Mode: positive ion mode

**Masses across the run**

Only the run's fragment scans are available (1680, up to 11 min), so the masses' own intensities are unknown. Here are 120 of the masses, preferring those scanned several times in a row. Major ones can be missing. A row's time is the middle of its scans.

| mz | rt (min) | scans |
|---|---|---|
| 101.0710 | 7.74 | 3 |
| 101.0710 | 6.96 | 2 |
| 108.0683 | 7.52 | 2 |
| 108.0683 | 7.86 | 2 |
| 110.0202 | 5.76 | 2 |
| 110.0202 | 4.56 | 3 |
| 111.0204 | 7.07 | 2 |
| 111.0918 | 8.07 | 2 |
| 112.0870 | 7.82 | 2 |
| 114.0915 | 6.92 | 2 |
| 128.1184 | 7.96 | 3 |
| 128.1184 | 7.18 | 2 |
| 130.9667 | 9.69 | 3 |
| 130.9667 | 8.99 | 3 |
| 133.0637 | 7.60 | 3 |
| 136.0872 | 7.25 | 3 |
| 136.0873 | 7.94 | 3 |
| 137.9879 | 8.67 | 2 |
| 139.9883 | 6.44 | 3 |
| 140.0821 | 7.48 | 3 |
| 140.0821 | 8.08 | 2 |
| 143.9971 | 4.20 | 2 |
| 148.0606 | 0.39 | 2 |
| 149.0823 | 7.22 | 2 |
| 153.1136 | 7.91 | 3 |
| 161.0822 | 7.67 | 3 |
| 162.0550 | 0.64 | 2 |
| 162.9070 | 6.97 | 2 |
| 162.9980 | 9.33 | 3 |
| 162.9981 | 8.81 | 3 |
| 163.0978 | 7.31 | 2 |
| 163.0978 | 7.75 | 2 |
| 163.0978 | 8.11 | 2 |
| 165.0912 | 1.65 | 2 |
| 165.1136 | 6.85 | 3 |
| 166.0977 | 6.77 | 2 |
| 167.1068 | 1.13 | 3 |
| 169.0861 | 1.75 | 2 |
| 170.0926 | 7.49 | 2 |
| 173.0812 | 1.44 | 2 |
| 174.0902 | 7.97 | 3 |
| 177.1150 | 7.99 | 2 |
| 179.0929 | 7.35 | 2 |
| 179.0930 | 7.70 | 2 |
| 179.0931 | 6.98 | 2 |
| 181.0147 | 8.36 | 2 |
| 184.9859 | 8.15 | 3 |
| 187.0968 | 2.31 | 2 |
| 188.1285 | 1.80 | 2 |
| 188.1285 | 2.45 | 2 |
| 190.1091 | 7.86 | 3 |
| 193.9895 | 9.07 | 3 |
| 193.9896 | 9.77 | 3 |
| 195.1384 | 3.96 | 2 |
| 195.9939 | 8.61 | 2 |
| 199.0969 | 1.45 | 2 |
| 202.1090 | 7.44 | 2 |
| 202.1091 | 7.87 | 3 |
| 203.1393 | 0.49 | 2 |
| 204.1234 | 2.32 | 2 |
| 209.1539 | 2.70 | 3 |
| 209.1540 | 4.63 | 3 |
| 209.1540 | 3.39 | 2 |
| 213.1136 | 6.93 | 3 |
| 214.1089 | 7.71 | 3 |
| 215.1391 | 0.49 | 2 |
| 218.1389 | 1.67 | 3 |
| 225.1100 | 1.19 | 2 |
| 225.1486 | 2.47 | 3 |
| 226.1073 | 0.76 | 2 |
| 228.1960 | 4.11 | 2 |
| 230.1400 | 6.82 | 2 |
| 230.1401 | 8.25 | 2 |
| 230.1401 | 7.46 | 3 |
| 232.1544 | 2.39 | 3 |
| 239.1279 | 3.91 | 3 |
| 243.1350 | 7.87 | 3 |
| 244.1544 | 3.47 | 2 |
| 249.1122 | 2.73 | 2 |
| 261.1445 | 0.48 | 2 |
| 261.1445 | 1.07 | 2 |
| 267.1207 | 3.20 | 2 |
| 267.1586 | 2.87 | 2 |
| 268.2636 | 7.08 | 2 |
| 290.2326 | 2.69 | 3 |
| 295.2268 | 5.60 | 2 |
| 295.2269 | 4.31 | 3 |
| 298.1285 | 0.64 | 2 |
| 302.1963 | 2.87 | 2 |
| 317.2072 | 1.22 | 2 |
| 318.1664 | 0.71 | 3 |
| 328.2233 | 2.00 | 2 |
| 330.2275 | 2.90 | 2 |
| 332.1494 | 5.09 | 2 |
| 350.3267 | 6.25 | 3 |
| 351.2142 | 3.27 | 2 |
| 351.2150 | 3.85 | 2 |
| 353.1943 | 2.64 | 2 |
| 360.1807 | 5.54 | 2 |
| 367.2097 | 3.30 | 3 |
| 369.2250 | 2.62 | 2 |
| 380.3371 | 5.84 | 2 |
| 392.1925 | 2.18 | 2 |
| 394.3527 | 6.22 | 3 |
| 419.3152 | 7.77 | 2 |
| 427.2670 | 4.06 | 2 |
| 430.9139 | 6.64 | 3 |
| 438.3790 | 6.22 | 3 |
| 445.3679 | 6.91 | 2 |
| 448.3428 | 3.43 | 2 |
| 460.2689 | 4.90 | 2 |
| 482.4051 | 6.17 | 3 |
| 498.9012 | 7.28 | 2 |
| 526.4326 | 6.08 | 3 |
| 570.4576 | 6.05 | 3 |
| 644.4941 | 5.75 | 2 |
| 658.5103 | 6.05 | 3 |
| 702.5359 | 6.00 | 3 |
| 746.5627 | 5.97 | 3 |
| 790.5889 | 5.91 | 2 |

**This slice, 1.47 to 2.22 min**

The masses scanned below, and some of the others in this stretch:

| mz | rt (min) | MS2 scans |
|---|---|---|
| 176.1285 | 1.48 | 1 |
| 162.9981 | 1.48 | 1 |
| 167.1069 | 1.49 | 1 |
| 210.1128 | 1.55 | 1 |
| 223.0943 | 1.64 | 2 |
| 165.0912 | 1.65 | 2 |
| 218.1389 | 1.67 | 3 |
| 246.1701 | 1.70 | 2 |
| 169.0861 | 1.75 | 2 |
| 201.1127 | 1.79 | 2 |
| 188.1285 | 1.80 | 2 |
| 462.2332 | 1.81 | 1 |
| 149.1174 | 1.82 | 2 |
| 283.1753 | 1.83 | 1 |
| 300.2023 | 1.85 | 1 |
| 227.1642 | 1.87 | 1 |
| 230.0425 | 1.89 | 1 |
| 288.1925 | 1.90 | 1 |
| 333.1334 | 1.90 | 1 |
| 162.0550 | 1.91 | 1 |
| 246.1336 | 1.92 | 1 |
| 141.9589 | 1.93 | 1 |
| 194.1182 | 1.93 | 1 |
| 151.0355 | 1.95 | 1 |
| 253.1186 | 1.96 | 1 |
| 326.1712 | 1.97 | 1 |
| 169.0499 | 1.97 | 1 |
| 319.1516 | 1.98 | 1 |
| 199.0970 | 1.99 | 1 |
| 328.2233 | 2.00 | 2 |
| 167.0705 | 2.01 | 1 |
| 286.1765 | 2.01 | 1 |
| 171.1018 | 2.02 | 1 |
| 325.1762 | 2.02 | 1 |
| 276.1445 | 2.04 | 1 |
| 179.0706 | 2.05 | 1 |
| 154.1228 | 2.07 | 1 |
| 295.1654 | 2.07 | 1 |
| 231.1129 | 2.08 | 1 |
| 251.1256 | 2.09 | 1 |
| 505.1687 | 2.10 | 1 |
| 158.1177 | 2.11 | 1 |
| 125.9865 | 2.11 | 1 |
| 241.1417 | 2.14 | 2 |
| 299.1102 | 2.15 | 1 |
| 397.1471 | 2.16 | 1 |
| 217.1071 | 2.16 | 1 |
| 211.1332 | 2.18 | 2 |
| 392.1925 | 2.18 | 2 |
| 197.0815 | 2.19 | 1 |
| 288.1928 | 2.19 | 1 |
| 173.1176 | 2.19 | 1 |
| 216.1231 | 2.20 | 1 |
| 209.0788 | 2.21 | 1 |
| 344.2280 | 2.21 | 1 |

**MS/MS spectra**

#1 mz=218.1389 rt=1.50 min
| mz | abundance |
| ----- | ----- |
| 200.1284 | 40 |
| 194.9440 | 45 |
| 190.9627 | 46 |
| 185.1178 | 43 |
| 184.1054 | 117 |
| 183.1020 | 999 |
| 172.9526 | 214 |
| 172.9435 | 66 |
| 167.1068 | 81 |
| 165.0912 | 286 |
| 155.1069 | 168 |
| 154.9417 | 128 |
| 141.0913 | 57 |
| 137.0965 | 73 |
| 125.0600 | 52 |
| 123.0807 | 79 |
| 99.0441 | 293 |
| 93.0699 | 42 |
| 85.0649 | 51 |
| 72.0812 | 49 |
Likely formula C10H16O4 ([M+NH4]+, ion C10H20NO4+).
Candidates for C10H16O4 [M+NH4]+, with the chance of each: 17% 6,9-dioxo-decanoic acid, CC(=O)CCC(=O)CCCCC(=O)O; 83% not listed
Peak formulas, by exact mass: m/z 200.1284 C10H18NO3+; m/z 183.1020 C10H15O3+; m/z 165.0912 C10H13O2+; m/z 155.1069 C9H15O2+; m/z 141.0913 C8H13O2+; m/z 137.0965 C9H13O+; m/z 125.0600 C7H9O2+; m/z 123.0807 C8H11O+; m/z 99.0441 C5H7O2+; m/z 93.0699 C7H9+; m/z 85.0649 C5H9O+

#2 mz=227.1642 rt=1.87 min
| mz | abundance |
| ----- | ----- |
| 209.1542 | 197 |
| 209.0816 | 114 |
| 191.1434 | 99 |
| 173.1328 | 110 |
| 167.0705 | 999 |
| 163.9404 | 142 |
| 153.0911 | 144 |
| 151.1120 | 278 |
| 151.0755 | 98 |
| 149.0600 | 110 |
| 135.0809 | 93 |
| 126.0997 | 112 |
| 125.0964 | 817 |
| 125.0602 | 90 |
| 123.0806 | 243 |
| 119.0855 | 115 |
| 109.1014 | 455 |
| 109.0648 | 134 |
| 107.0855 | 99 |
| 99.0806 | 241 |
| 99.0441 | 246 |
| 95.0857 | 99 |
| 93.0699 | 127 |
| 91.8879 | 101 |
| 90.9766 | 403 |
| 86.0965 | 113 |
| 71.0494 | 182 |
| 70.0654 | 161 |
Precursor loses H2O to 209.1542, 3 H2O to 173.1328. Fragments with one fitting formula: 153.0911 C9H13O2+, 151.1120 C10H15O+, 125.0964 C8H13O+, 125.0602 C7H9O2+, 123.0806 C8H11O+, 109.1014 C8H13+, 109.0648 C7H9O+, 107.0855 C8H11+, 99.0806 C6H11O+, 99.0441 C5H7O2+, 95.0857 C7H11+, 93.0699 C7H9+, 71.0494 C4H7O+.

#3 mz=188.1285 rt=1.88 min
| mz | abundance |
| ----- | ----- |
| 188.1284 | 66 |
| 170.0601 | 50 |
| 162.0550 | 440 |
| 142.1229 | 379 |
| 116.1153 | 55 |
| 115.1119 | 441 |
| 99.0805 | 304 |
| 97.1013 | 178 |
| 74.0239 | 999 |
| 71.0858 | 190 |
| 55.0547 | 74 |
Tentatively 2-amino-4-oxononanoic acid, CCCCCC(=O)CC(N)C(=O)O (C9H17NO3, [M+H]+). Likely class: Carboxylic acids and derivatives.
Candidates for C9H17NO3 [M+H]+, with the chance of each: 69% 2-amino-4-oxononanoic acid, CCCCCC(=O)CC(N)C(=O)O; 31% not listed
Peak formulas, by exact mass: m/z 188.1284 C9H18NO3+ (precursor); m/z 142.1229 C8H16NO+; m/z 115.1119 C7H15O+; m/z 99.0805 C6H11O+; m/z 97.1013 C7H13+; m/z 74.0239 C2H4NO2+; m/z 71.0858 C5H11+; m/z 55.0547 C4H7+

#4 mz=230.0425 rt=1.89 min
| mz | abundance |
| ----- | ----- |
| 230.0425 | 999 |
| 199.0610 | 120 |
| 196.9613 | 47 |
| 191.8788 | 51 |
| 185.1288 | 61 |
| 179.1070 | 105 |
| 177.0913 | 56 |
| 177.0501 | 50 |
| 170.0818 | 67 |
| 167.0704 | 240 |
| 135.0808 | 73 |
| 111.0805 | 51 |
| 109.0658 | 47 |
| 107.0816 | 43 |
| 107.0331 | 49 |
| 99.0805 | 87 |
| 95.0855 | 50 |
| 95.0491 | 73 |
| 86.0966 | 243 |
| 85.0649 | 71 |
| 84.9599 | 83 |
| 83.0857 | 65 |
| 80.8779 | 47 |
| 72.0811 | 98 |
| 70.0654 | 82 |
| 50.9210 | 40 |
Composition C10H9NNaO4+; not identified further. This ion alone may not settle the call.

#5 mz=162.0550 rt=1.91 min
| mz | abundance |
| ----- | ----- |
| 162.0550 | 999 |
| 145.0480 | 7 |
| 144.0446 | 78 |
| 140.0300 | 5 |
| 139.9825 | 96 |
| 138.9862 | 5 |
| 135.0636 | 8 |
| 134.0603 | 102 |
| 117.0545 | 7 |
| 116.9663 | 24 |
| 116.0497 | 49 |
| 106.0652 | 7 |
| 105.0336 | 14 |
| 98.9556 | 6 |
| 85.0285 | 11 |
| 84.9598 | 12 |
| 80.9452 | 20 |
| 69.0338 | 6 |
Likely formula C9H7NO2 ([M+H]+, ion C9H8NO2+).
Candidates for C9H7NO2 [M+H]+, with the chance of each: 13% 2,4-Quinolinediol, Oc1cc(O)c2ccccc2n1; 4% 2,3-dihydroisoquinoline-1,4-dione, O=C1CNC(=O)c2ccccc21; 3% quinoline-2,6-diol, Oc1ccc2nc(O)ccc2c1; 3% 1,2-dihydroisoquinoline-3,4-dione, O=C1NCc2ccccc2C1=O; 77% not listed
Peak formulas, by exact mass: m/z 162.0550 C9H8NO2+ (precursor); m/z 144.0446 C9H6NO+; m/z 134.0603 C8H8NO+; m/z 116.0497 C8H6N+; m/z 106.0652 C7H8N+; m/z 105.0336 C7H5O+; m/z 85.0285 C4H5O2+; m/z 69.0338 C4H5O+

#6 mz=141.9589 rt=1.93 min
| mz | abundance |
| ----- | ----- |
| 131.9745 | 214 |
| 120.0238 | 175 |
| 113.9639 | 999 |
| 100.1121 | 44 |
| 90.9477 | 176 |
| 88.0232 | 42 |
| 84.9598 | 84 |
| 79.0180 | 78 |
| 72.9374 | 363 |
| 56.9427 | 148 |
Likely inorganic or metal-containing ion.

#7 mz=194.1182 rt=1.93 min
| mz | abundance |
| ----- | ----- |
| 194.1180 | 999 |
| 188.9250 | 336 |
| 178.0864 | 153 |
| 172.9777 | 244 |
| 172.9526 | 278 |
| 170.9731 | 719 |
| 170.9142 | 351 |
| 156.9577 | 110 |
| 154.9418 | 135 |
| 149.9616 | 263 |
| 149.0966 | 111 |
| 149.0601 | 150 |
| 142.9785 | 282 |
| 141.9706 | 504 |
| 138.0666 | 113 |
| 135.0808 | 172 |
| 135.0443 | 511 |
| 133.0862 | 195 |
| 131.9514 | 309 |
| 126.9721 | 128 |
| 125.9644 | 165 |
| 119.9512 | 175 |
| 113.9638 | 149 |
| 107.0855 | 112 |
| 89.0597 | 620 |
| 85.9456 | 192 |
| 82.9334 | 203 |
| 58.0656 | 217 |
Tentative composition C11H16NO2+. A better scan would help confirm this. Some main peaks are unassigned, so the spectrum may be mixed.

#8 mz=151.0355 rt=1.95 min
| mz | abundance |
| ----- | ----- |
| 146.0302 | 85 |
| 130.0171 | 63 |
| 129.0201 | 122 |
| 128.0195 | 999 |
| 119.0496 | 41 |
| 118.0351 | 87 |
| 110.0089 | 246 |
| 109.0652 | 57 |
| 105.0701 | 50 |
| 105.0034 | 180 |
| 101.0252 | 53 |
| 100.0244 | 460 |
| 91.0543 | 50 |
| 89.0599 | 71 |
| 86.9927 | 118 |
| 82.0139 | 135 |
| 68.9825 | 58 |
Reads as magnesium adduct ion (MgC5H7N2O2+).

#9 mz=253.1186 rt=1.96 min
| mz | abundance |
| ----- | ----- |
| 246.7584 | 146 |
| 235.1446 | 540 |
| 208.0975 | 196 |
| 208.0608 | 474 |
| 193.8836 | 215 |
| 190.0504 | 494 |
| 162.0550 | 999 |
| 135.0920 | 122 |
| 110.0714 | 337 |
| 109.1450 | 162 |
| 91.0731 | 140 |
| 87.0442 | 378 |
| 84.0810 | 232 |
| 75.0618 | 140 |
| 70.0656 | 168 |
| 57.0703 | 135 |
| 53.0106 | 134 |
Likely formula C12H13NO4 ([M+NH4]+, ion C12H17N2O4+). A better scan would help confirm this.
Peak formulas, by exact mass: m/z 208.0975 C11H14NO3+; m/z 208.0608 C10H10NO4+; m/z 190.0504 C10H8NO3+; m/z 162.0550 C9H8NO2+; m/z 135.0920 C8H11N2+; m/z 87.0442 C4H7O2+; m/z 84.0810 C5H10N+; m/z 70.0656 C4H8N+; m/z 57.0703 C4H9+

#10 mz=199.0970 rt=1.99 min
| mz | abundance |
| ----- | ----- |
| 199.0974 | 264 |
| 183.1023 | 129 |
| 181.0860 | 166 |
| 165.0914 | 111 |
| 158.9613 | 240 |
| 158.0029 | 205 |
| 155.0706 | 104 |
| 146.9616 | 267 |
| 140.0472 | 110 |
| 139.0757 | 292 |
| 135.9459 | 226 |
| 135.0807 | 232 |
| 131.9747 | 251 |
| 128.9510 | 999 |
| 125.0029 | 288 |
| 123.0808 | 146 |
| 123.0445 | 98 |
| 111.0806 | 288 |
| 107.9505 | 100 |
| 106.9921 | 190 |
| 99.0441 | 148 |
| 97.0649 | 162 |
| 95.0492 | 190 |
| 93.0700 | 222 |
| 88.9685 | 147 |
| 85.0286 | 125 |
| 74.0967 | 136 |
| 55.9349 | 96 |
Tentative composition C10H15O4+. Some main peaks are unassigned, so the spectrum may be mixed.

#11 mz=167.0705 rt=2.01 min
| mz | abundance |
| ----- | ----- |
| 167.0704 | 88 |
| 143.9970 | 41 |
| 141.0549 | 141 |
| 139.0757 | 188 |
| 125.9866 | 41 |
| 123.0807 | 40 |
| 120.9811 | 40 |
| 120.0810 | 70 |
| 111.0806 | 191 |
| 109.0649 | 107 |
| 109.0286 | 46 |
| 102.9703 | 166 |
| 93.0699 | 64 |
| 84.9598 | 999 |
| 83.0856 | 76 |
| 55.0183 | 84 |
Composition C9H11O3+; not identified further. Some main peaks are unassigned, so the spectrum may be mixed.

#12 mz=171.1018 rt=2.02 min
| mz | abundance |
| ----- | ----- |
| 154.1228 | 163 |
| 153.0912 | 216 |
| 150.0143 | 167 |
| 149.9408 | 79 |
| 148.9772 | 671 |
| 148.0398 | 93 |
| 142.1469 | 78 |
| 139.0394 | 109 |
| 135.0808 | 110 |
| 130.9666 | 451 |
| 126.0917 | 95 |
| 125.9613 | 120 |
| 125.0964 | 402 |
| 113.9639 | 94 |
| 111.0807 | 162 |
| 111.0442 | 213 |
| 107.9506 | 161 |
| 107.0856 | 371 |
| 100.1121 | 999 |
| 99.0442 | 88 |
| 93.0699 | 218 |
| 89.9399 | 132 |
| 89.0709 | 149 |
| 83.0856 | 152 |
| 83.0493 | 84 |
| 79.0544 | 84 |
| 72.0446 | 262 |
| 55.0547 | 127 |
Likely formula C9H14O3 ([M+H]+, ion C9H15O3+). Some main peaks are unassigned, so the spectrum may be mixed.

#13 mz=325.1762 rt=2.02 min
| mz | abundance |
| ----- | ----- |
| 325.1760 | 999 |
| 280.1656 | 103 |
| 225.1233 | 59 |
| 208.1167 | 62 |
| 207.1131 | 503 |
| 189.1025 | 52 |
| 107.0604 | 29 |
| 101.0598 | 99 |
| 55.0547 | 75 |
Tentative composition C16H25N2O5+. A better scan would help confirm this.
Peak formulas, by exact mass: m/z 325.1760 C16H25N2O5+ (precursor); m/z 225.1233 C11H17N2O3+; m/z 207.1131 C11H15N2O2+; m/z 189.1025 C11H13N2O+; m/z 107.0604 C6H7N2+; m/z 101.0598 C5H9O2+; m/z 55.0547 C4H7+

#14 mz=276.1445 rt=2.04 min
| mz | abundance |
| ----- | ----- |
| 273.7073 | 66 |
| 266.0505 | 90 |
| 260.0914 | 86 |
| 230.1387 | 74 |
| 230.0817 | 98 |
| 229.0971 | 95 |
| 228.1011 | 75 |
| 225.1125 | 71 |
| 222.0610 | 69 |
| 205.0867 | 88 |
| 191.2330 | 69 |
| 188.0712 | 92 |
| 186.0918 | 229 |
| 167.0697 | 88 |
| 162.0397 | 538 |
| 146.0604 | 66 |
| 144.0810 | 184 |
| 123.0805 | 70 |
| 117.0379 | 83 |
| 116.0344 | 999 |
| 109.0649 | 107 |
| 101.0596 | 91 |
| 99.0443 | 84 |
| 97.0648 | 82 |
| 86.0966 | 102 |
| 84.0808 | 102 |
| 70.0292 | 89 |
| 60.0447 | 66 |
Likely formula C12H21NO6 ([M+H]+, ion C12H22NO6+).
Peak formulas, by exact mass: m/z 230.1387 C11H20NO4+; m/z 205.0867 C12H13O3+; m/z 188.0712 C11H10NO2+; m/z 186.0918 C12H12NO+; m/z 167.0697 C9H11O3+; m/z 162.0397 C5H8NO5+; m/z 146.0604 C9H8NO+; m/z 144.0810 C10H10N+; m/z 123.0805 C8H11O+; m/z 116.0344 C4H6NO3+; m/z 109.0649 C7H9O+; m/z 101.0596 C5H9O2+; m/z 99.0443 C5H7O2+; m/z 97.0648 C6H9O+; m/z 86.0966 C5H12N+; m/z 84.0808 C5H10N+; m/z 70.0292 C3H4NO+; m/z 60.0447 C2H6NO+

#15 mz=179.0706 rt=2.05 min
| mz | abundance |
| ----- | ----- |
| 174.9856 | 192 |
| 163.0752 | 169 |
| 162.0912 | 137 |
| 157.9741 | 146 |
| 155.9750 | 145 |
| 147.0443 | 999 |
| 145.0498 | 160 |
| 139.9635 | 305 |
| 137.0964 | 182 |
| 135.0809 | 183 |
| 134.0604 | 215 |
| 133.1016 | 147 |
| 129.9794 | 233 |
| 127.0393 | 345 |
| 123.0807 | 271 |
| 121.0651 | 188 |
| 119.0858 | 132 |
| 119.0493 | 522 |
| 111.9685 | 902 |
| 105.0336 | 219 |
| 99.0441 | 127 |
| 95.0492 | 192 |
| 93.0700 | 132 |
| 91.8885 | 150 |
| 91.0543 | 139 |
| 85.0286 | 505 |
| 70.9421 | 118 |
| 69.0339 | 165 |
Precursor loses CH4O to 147.0443, CO2 to 135.0809, C2H4O2 to 119.0493, C3H2O3 to 93.0700. Fragments with one fitting formula: 135.0809 C9H11O+, 127.0393 C6H7O3+, 123.0807 C8H11O+, 121.0651 C8H9O+, 119.0858 C9H11+, 99.0441 C5H7O2+, 95.0492 C6H7O+, 93.0700 C7H9+, 91.0543 C7H7+, 85.0286 C4H5O2+, 69.0339 C4H5O+.

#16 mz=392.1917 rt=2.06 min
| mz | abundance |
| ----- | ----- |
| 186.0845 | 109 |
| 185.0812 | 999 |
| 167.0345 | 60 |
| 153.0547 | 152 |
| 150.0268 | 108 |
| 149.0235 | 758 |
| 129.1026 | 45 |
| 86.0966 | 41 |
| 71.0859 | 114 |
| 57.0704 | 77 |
Tentative composition C17H30NO9+.
Peak formulas, by exact mass: m/z 185.0812 C9H13O4+; m/z 167.0345 C8H7O4+; m/z 153.0547 C8H9O3+; m/z 149.0235 C8H5O3+; m/z 71.0859 C5H11+; m/z 57.0704 C4H9+

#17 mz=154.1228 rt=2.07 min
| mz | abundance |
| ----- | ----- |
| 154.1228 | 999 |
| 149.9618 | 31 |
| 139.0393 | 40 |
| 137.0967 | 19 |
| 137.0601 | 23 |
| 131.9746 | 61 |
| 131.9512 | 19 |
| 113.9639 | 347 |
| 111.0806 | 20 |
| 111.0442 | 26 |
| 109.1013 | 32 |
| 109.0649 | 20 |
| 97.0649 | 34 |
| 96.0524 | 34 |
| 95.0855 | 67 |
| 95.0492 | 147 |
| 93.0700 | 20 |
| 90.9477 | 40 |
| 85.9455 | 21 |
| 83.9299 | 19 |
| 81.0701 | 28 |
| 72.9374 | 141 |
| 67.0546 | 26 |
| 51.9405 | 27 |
Tentative composition C9H16NO+.

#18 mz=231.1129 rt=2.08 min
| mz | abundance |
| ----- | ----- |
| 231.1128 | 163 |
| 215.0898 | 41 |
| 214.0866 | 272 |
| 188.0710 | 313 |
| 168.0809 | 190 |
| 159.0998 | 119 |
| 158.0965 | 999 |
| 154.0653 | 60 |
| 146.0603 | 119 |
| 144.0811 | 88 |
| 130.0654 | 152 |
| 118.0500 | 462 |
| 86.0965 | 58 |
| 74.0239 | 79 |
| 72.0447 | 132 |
Tentatively Tetrahydroharman-3-carboxylic acid, CC1NC(C(=O)O)Cc2c1[nH]c1ccccc21 (C13H14N2O2, [M+H]+). Likely class: Harmala alkaloids.
Candidates for C13H14N2O2 [M+H]+, with the chance of each: 53% Tetrahydroharman-3-carboxylic acid, CC1NC(C(=O)O)Cc2c1[nH]c1ccccc21; 47% not listed
Peak formulas, by exact mass: m/z 231.1128 C13H15N2O2+ (precursor); m/z 214.0866 C13H12NO2+; m/z 188.0710 C11H10NO2+; m/z 168.0809 C12H10N+; m/z 158.0965 C11H12N+; m/z 154.0653 C11H8N+; m/z 146.0603 C9H8NO+; m/z 144.0811 C10H10N+; m/z 130.0654 C9H8N+; m/z 74.0239 C2H4NO2+; m/z 72.0447 C3H6NO+

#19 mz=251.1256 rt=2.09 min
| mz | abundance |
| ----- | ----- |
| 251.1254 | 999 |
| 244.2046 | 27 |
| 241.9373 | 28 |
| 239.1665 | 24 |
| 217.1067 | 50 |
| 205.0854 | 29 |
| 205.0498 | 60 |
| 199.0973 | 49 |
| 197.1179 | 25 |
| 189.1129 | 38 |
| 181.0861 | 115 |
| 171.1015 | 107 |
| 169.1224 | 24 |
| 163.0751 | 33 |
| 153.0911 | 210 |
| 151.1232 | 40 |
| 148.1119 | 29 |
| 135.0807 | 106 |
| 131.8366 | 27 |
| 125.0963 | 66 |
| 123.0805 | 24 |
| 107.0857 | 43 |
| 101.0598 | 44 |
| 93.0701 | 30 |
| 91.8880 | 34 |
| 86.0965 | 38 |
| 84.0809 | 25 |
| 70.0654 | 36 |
Fragments with one fitting formula: 171.1015 C9H15O3+, 169.1224 C10H17O2+, 153.0911 C9H13O2+, 148.1119 C10H14N+, 125.0963 C8H13O+, 123.0805 C8H11O+, 107.0857 C8H11+, 101.0598 C5H9O2+, 93.0701 C7H9+, 86.0965 C5H12N+, 84.0809 C5H10N+, 70.0654 C4H8N+. Possible markers: 86.0965 (leucine or isoleucine immonium), 70.0654 (proline immonium).

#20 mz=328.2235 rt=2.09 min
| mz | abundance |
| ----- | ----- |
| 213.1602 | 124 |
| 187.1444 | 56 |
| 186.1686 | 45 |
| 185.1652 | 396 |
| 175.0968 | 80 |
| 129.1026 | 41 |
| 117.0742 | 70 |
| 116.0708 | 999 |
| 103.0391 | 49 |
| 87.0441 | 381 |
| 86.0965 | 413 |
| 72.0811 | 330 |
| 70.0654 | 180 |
Likely formula C16H29N3O4 ([M+H]+, ion C16H30N3O4+). Likely class: Carboxylic acids and derivatives.
Candidates for C16H29N3O4 [M+H]+, with the chance of each: 10% Ile-Val-Pro, CCC(C)C(N)C(=O)NC(C(=O)N1CCCC1C(=O)O)C(C)C; 8% Val-Ile-Pro, CCC(C)C(NC(=O)C(N)C(C)C)C(=O)N1CCCC1C(=O)O; 6% Leu-Val-Pro, CC(C)CC(N)C(=O)NC(C(=O)N1CCCC1C(=O)O)C(C)C; 4% Val-Leu-Pro, CC(C)CC(NC(=O)C(N)C(C)C)C(=O)N1CCCC1C(=O)O; 72% not listed
Peak formulas, by exact mass: m/z 213.1602 C11H21N2O2+; m/z 187.1444 C9H19N2O2+; m/z 185.1652 C10H21N2O+; m/z 175.0968 C8H15O4+; m/z 129.1026 C6H13N2O+; m/z 116.0708 C5H10NO2+; m/z 103.0391 C4H7O3+; m/z 87.0441 C4H7O2+; m/z 86.0965 C5H12N+; m/z 72.0811 C4H10N+; m/z 70.0654 C4H8N+

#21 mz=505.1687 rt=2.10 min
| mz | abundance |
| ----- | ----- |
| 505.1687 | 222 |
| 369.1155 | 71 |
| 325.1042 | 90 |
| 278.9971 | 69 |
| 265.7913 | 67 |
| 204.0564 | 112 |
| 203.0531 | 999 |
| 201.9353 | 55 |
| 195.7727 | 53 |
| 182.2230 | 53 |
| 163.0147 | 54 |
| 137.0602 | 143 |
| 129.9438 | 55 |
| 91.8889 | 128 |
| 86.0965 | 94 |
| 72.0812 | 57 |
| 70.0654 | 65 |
[M+Na]+ of C23H30O11; probably Hovetrichoside A, COc1cc(C(CO)C(OC2OC(CO)C(O)C(O)C2O)c2ccc(O)c(OC)c2)ccc1O or a near isomer. Likely class: Stilbenes.
Candidates for C23H30O11 [M+Na]+, with the chance of each: 24% Hovetrichoside A, COc1cc(C(CO)C(OC2OC(CO)C(O)C(O)C2O)c2ccc(O)c(OC)c2)ccc1O; 76% not listed
Peak formulas, by exact mass: m/z 505.1687 C23H30NaO11+ (precursor); m/z 369.1155 C15H22NaO9+; m/z 325.1042 C17H18NaO5+; m/z 278.9971 C6H8NaO11+; m/z 203.0531 C6H12NaO6+; m/z 137.0602 C8H9O2+

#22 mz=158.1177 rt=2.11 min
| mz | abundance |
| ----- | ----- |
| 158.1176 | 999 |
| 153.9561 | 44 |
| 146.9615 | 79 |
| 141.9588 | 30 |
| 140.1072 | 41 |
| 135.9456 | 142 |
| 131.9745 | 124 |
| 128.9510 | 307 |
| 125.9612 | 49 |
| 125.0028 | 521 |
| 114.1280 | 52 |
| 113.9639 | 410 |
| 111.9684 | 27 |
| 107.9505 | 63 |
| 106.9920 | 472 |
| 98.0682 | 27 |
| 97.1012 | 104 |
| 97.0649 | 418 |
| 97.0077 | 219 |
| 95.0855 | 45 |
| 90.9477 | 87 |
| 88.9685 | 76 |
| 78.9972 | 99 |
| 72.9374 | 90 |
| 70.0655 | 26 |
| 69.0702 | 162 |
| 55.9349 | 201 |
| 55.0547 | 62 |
Composition C8H16NO2+; not identified further. Some main peaks are unassigned, so the spectrum may be mixed.

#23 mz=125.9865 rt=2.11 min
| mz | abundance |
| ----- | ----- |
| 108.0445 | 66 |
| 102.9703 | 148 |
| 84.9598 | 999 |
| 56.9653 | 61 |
Reads as calcium adduct ion (CaC3H4NO2+).

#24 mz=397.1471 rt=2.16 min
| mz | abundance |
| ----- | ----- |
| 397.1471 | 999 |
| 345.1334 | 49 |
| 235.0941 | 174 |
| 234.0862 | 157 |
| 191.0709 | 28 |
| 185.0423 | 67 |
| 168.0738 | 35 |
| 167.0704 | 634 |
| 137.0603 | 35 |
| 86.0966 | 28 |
[M+Na]+ of C17H26O9; a weak lead is Dihydrosyringin, COc1cc(CCCO)cc(OC)c1OC1OC(CO)C(O)C(O)C1O or something close to it.
Candidates for C17H26O9 [M+Na]+, with the chance of each: 41% Dihydrosyringin, COc1cc(CCCO)cc(OC)c1OC1OC(CO)C(O)C(O)C1O; 59% not listed
Peak formulas, by exact mass: m/z 397.1471 C17H26NaO9+ (precursor); m/z 235.0941 C11H16NaO4+; m/z 234.0862 C11H15NaO4+•; m/z 191.0709 C11H11O3+; m/z 185.0423 C6H10NaO5+; m/z 167.0704 C9H11O3+; m/z 137.0603 C8H9O2+

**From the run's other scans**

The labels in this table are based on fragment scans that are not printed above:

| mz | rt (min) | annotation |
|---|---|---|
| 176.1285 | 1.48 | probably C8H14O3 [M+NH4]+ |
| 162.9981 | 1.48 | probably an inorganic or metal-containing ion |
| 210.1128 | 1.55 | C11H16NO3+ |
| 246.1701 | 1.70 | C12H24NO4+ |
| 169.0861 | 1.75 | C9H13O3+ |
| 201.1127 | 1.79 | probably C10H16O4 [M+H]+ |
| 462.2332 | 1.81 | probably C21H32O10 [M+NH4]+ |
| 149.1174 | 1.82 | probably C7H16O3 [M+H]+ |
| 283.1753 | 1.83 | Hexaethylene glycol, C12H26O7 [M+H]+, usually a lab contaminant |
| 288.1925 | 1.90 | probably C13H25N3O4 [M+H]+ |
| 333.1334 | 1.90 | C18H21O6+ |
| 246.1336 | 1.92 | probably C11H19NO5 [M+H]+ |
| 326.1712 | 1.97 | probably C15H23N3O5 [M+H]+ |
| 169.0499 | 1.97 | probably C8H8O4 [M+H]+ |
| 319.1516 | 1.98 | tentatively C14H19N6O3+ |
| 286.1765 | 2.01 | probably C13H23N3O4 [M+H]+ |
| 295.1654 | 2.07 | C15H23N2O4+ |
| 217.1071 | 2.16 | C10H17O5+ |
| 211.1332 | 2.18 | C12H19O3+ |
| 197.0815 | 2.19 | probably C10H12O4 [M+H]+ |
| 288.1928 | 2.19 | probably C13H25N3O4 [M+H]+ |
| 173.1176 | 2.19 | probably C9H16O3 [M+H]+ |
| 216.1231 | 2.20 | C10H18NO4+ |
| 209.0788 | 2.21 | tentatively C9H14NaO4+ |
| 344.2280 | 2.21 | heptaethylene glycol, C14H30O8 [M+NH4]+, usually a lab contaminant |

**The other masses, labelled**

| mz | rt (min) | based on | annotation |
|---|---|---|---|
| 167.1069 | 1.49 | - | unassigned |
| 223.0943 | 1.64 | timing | probably [M+Na]+ of the molecule that gives 218.1389 (C10H16O4) |
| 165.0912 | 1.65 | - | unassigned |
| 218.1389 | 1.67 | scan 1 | probably C10H16O4 [M+NH4]+ |
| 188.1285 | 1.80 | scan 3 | tentatively 2-amino-4-oxononanoic acid, C9H17NO3 [M+H]+ |
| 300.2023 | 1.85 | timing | probably [M+NH4]+ of the molecule that gives 283.1753 (Hexaethylene glycol), usually a lab contaminant |
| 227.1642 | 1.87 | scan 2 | unassigned |
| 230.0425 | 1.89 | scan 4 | probably C10H9NNaO4+ |
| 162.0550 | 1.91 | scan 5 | probably C9H7NO2 [M+H]+ |
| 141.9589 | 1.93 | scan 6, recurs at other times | probably an inorganic or metal-containing ion (perhaps background, or a peak's tail) |
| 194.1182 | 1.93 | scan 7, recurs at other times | tentatively C11H16NO2+ (the spectrum may be mixed) (perhaps background, or a peak's tail) |
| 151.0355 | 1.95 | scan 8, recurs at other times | probably a magnesium adduct ion (perhaps background, or a peak's tail) |
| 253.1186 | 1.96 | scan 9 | probably C12H13NO4 [M+NH4]+ |
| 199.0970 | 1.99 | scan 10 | tentatively C10H15O4+ (the spectrum may be mixed) |
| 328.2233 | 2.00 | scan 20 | probably C16H29N3O4 [M+H]+ |
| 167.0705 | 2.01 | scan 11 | probably C9H11O3+ (the spectrum may be mixed) |
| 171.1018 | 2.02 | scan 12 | probably C9H14O3 [M+H]+ (the spectrum may be mixed) |
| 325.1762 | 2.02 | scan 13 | tentatively C16H25N2O5+ |
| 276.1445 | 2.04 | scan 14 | probably C12H21NO6 [M+H]+ |
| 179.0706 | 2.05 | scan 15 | unassigned |
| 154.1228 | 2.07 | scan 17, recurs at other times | tentatively C9H16NO+ (perhaps background, or a peak's tail) |
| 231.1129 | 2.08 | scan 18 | tentatively Tetrahydroharman-3-carboxylic acid, C13H14N2O2 [M+H]+ |
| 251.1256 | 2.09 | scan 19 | unassigned |
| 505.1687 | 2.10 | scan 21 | likely Hovetrichoside A or an isomer, C23H30O11 [M+Na]+ |
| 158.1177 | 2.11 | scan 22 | probably C8H16NO2+ (the spectrum may be mixed) |
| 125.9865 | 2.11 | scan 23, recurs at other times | probably a calcium adduct ion (perhaps background, or a peak's tail) |
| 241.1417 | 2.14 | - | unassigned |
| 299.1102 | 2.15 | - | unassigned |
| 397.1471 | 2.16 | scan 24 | tentatively Dihydrosyringin or an isomer, C17H26O9 [M+Na]+ |
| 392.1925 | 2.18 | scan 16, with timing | probably [M+NH4]+ of the molecule that gives 397.1471 (tentatively Dihydrosyringin or an isomer) |

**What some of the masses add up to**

- At 1.67 min, 2 masses probably come from one molecule, C10H16O4: 218.1389 [M+NH4]+ and 223.0943 [M+Na]+.
- At 1.83 min, 2 masses probably come from one molecule, Hexaethylene glycol (C12H26O7), usually a lab contaminant: 283.1753 [M+H]+ and 300.2023 [M+NH4]+.
- At 2.16 min, 2 masses probably come from one molecule, tentatively Dihydrosyringin or an isomer (C17H26O9): 397.1471 [M+Na]+ and 392.1925 [M+NH4]+.